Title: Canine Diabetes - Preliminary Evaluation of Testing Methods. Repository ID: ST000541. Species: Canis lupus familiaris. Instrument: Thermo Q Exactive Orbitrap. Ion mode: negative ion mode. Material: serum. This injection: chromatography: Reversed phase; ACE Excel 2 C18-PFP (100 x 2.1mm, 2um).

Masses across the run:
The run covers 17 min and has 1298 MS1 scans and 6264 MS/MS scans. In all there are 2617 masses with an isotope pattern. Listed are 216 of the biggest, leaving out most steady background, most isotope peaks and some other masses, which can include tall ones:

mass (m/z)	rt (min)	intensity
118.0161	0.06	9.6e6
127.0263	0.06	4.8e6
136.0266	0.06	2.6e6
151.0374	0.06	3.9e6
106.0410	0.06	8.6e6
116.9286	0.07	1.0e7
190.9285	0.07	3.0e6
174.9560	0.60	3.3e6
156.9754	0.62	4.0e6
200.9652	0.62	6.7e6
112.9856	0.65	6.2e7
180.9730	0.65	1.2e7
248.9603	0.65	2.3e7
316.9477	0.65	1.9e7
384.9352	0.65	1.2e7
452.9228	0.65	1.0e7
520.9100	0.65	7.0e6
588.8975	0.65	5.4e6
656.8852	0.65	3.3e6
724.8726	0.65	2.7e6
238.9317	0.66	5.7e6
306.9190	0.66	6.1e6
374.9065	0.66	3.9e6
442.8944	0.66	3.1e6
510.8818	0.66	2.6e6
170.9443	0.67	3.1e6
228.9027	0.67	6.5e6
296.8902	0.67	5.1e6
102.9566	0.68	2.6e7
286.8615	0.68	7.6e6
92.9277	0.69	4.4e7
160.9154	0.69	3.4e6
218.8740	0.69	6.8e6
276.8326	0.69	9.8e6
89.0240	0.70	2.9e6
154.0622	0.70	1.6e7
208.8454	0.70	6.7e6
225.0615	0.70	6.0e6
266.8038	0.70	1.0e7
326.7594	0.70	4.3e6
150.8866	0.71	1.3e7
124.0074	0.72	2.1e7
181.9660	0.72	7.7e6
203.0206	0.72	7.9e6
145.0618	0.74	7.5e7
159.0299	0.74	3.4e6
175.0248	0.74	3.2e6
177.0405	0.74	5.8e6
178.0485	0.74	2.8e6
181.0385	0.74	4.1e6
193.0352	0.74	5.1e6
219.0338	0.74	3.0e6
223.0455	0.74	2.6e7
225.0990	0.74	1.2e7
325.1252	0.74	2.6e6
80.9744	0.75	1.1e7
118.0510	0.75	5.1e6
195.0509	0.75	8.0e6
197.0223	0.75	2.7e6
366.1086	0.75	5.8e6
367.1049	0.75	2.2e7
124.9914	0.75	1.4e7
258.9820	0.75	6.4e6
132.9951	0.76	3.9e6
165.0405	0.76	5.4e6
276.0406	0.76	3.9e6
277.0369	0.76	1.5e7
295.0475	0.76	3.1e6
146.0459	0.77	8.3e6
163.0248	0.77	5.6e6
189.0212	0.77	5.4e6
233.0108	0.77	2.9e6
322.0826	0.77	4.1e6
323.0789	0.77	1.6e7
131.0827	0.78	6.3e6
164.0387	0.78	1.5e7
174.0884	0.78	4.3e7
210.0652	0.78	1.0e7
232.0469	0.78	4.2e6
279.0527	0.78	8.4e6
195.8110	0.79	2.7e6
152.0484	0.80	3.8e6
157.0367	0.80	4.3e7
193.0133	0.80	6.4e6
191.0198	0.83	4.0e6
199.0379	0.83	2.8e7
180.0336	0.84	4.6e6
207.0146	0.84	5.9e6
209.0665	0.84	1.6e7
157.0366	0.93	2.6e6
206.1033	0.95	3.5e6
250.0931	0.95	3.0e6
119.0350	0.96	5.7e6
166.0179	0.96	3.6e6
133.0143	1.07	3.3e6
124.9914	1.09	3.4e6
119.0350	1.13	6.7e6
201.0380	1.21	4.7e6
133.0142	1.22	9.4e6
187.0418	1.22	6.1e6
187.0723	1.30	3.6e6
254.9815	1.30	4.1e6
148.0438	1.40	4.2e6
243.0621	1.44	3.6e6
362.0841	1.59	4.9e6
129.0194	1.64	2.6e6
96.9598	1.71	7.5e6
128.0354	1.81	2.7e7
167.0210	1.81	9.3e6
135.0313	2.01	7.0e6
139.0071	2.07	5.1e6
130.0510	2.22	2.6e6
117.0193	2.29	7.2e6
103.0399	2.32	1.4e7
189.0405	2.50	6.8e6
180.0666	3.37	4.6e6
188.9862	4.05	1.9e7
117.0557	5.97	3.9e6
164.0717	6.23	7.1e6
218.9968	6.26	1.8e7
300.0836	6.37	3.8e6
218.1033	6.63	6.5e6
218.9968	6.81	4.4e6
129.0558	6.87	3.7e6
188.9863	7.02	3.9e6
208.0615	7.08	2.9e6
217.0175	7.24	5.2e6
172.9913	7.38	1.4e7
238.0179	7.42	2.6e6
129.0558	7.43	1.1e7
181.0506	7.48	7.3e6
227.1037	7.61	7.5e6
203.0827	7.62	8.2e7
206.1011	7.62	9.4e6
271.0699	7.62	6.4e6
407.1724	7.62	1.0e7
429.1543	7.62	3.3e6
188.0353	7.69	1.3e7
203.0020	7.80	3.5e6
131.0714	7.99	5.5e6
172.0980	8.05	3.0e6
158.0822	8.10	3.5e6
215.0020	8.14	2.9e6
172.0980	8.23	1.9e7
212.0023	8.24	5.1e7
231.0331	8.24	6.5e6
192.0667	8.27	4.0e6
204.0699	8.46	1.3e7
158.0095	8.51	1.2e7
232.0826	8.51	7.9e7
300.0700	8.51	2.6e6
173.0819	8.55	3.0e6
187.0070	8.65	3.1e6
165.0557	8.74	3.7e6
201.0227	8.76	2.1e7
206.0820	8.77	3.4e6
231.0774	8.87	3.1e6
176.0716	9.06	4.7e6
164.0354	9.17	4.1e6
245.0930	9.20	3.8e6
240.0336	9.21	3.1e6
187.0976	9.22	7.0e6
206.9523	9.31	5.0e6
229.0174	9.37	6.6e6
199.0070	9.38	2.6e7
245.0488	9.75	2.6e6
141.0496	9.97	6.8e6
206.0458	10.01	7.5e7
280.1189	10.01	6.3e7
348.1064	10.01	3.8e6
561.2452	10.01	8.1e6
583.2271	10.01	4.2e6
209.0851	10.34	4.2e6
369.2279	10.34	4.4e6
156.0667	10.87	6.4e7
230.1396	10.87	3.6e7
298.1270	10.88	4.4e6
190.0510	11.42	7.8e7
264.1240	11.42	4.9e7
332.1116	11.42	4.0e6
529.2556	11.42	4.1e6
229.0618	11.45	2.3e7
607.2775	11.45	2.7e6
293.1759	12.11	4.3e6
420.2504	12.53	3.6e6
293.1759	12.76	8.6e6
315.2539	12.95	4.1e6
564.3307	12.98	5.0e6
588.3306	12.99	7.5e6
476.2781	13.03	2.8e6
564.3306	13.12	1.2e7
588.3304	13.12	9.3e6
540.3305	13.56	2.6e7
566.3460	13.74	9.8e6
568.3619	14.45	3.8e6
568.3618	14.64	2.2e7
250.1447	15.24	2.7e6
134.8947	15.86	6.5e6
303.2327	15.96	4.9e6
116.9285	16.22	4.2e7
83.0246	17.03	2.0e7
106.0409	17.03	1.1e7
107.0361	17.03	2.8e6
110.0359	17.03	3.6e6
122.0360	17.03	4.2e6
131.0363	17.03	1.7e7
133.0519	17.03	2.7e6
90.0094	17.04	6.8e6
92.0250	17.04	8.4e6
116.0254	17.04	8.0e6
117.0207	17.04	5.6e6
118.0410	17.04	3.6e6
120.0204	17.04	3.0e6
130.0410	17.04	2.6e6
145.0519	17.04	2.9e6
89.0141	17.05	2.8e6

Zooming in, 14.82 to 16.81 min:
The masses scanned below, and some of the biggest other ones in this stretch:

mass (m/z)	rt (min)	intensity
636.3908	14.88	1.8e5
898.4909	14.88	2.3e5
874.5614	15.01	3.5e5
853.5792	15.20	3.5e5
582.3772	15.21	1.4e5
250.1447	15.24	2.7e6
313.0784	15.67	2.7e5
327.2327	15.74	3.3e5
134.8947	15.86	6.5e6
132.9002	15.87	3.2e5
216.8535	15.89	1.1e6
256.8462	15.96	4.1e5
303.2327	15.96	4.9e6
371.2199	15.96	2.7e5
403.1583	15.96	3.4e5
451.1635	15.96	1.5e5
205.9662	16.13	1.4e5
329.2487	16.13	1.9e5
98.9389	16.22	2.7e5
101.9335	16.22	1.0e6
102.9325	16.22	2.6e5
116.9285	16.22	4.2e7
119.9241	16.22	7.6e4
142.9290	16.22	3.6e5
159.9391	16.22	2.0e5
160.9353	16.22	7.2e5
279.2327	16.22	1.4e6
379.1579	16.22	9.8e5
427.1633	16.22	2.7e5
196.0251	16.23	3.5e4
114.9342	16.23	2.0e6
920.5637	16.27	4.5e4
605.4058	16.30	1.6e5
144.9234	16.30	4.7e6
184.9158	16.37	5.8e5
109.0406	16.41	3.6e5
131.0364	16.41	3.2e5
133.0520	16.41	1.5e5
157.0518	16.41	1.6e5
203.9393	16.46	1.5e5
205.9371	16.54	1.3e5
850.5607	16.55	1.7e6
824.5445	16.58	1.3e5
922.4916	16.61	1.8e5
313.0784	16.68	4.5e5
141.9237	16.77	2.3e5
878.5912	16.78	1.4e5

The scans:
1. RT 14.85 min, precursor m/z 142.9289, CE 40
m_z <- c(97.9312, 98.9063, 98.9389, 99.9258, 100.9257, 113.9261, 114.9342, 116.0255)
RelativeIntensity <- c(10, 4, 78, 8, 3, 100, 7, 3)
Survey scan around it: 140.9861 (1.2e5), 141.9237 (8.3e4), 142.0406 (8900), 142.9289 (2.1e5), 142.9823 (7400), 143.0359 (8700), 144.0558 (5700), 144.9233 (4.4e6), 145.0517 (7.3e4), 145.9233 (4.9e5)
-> Reads as inorganic or metal-containing ion.

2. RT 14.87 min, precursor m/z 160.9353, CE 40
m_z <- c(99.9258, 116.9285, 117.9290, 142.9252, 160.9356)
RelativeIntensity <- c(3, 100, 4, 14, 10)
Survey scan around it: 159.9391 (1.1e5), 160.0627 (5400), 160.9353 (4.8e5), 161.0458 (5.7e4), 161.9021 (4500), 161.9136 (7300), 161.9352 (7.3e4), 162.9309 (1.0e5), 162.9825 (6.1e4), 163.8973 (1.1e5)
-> Reads as inorganic or metal-containing ion.

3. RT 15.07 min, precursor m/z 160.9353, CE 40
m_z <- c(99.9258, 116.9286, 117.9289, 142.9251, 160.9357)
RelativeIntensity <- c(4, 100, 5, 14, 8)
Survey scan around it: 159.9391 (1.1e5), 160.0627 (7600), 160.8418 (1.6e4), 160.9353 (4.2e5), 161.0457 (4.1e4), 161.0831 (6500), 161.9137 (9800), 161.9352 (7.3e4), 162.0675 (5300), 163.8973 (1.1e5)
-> Reads as inorganic or metal-containing ion.

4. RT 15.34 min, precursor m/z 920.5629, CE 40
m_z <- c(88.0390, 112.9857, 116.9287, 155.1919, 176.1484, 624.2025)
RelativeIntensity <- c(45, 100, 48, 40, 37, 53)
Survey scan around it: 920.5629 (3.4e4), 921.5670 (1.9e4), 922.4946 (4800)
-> Best ion formula, uncertain: C48H84NNaO12P-. Another ion of the same compound would help confirm this. Some main peaks are unassigned, so the spectrum may be mixed.

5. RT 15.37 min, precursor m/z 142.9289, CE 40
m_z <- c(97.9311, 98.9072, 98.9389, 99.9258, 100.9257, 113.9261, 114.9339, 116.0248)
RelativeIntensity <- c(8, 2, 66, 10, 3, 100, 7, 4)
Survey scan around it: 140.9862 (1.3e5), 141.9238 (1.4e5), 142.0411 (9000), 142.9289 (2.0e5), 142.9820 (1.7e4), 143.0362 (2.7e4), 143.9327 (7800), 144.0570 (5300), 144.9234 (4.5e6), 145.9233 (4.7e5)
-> Reads as inorganic or metal-containing ion.

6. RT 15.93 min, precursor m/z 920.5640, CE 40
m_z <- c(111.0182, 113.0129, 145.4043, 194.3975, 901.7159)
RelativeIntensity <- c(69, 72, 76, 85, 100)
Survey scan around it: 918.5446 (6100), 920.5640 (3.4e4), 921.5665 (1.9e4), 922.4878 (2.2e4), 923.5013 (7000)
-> Best ion formula, uncertain: C48H84NNaO12P-. Another ion of the same compound would help confirm this. Some main peaks are unassigned, so the spectrum may be mixed.

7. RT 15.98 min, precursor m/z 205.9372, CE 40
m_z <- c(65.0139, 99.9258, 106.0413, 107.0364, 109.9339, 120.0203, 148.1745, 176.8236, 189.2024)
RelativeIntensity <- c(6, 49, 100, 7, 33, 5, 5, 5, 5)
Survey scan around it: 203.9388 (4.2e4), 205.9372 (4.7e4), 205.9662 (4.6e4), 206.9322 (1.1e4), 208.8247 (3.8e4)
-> Unassigned.

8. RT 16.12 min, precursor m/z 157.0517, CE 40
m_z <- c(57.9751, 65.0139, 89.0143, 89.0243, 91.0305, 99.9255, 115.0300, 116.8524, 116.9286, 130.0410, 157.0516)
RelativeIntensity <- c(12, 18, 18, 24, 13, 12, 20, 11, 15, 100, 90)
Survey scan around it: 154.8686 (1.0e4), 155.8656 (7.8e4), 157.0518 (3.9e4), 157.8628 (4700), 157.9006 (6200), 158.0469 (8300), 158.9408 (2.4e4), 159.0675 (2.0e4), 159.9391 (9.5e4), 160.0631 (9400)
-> C8H5N4-; most likely C8H6N4 as [M-H]-. No structure assigned.
Peaks: 65.0139 = C3HN2- loss of C5H4N2; 91.0305 = C5H3N2- loss of C3H2N2; 130.0410 = C7H4N3- loss of HCN; 157.0516 = C8H5N4- precursor

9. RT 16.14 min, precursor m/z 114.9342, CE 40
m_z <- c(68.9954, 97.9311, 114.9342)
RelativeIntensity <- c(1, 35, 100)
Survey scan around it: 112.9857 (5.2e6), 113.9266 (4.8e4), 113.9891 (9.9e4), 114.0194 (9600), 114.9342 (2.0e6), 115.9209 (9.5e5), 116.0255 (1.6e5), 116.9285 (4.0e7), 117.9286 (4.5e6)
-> Reads as inorganic or metal-containing ion. A better scan would help confirm this.

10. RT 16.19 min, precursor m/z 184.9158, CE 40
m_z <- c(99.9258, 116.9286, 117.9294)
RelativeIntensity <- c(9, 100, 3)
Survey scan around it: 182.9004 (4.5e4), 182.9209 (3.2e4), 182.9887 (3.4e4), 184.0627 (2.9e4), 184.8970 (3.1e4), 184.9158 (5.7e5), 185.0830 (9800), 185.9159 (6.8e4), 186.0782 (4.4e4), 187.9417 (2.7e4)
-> Reads as inorganic or metal-containing ion.

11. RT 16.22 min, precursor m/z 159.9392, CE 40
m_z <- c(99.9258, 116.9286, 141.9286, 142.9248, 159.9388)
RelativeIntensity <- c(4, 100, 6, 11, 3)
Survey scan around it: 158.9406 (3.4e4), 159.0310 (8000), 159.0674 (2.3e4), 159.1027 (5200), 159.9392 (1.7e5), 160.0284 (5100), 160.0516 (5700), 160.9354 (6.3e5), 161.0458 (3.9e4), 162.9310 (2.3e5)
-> Reads as inorganic or metal-containing ion.

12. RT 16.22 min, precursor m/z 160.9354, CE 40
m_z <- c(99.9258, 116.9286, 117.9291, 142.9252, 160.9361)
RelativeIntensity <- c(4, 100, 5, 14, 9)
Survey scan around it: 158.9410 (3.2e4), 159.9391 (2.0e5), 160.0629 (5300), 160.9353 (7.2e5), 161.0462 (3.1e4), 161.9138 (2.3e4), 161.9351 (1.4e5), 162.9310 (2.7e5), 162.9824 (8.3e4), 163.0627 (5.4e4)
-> Reads as inorganic or metal-containing ion.

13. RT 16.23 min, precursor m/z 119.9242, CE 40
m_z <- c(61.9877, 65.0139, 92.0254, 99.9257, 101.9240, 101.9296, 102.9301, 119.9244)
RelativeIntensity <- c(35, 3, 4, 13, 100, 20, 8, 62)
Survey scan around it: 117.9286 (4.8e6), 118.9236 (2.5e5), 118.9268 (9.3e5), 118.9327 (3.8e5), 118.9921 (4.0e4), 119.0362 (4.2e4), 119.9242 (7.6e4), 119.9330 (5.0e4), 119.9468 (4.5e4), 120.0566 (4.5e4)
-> Reads as inorganic or metal-containing ion. The spectrum may be mixed.

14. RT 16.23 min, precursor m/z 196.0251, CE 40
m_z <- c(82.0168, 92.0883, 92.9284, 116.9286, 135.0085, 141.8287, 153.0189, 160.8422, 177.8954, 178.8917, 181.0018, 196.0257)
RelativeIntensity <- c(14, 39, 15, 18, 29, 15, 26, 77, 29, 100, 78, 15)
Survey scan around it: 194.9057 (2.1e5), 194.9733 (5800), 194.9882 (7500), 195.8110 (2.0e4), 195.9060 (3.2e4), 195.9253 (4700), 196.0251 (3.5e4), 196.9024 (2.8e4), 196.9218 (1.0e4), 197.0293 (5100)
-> C8H6NO5-; most likely C8H7NO5 as [M-H]-. No structure assigned. Some main peaks are unassigned, so the spectrum may be mixed. The spectrum may be mixed.

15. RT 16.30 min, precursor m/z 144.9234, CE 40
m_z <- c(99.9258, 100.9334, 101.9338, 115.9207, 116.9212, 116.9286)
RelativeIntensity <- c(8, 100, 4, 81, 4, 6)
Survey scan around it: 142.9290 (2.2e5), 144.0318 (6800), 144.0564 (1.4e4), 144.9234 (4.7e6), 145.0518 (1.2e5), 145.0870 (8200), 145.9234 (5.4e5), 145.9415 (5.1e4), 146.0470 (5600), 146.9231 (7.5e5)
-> Reads as inorganic or metal-containing ion.

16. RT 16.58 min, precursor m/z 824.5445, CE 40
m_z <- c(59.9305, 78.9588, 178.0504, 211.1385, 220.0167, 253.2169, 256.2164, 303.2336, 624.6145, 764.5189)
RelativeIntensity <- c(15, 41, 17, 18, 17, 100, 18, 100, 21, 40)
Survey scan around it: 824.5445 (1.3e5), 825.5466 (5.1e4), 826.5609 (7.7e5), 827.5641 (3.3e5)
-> [M+HCOO]- of PC 36:5, C44H78NO8P.
Peaks: 78.9588 = O3P-; 178.0504 = C9H8NO3-; 220.0167 = C10H7NO3P-; 253.2169 = C16H29O2-; 303.2336 = C20H31O2-

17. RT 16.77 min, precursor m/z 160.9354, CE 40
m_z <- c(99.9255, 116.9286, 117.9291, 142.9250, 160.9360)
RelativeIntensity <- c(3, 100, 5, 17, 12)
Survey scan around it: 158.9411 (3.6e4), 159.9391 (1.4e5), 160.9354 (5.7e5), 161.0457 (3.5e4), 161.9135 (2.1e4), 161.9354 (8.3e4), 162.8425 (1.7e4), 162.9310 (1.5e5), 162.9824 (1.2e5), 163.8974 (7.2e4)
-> Reads as inorganic or metal-containing ion.

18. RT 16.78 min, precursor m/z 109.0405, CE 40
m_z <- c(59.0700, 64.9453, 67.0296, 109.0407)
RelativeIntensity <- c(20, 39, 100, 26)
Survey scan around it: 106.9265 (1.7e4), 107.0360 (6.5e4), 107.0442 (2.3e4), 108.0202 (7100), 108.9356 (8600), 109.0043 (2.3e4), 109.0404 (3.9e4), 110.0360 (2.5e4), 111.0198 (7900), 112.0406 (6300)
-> Best ion formula, uncertain: C5H5N2O-.
Peaks: 67.0296 = C3H3N2- loss of C2H2O; 109.0407 = C5H5N2O- precursor

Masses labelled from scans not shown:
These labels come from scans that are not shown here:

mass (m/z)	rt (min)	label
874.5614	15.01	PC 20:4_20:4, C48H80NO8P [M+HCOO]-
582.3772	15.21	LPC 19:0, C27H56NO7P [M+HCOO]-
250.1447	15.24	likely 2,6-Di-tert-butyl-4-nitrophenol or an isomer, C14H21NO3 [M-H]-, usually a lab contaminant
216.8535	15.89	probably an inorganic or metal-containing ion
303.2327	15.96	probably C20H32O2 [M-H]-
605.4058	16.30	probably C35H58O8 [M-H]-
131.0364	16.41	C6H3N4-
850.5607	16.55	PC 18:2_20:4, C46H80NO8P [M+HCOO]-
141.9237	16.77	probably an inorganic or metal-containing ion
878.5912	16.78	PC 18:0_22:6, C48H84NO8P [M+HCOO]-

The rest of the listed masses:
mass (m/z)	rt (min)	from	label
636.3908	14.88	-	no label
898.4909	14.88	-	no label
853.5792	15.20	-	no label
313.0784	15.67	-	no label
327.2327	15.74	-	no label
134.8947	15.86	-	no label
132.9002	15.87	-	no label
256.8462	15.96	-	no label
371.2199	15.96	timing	probably [M-H+HCOONa]- of the molecule that gives 303.2327 (C20H32O2)
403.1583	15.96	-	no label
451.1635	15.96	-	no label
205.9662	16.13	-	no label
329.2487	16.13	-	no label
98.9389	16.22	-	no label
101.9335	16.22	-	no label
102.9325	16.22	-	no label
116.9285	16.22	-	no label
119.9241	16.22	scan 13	probably an inorganic or metal-containing ion
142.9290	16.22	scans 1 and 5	probably an inorganic or metal-containing ion
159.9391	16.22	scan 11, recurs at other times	probably an inorganic or metal-containing ion (perhaps background, or a peak's tail)
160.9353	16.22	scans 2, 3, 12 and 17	probably an inorganic or metal-containing ion
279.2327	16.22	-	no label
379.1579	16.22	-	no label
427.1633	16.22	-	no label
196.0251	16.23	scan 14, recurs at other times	probably C8H7NO5 [M-H]- (the spectrum may be mixed) (perhaps background, or a peak's tail)
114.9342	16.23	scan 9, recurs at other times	probably an inorganic or metal-containing ion (perhaps background, or a peak's tail)
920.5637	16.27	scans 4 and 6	tentatively C48H84NNaO12P- (the spectrum may be mixed)
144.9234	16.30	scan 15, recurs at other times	probably an inorganic or metal-containing ion (perhaps background, or a peak's tail)
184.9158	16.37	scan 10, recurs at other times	probably an inorganic or metal-containing ion (perhaps background, or a peak's tail)
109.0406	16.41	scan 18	tentatively C5H5N2O-
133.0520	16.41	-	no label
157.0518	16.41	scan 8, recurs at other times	probably C8H6N4 [M-H]- (perhaps background, or a peak's tail)
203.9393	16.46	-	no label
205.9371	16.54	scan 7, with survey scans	probably an isotope peak of 203.9393
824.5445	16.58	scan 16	PC 36:5, C44H78NO8P [M+HCOO]-
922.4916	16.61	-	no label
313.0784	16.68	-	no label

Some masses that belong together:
- At 15.96 min, 2 masses probably come from one molecule, C20H32O2: 303.2327 [M-H]- and 371.2199 [M-H+HCOONa]-.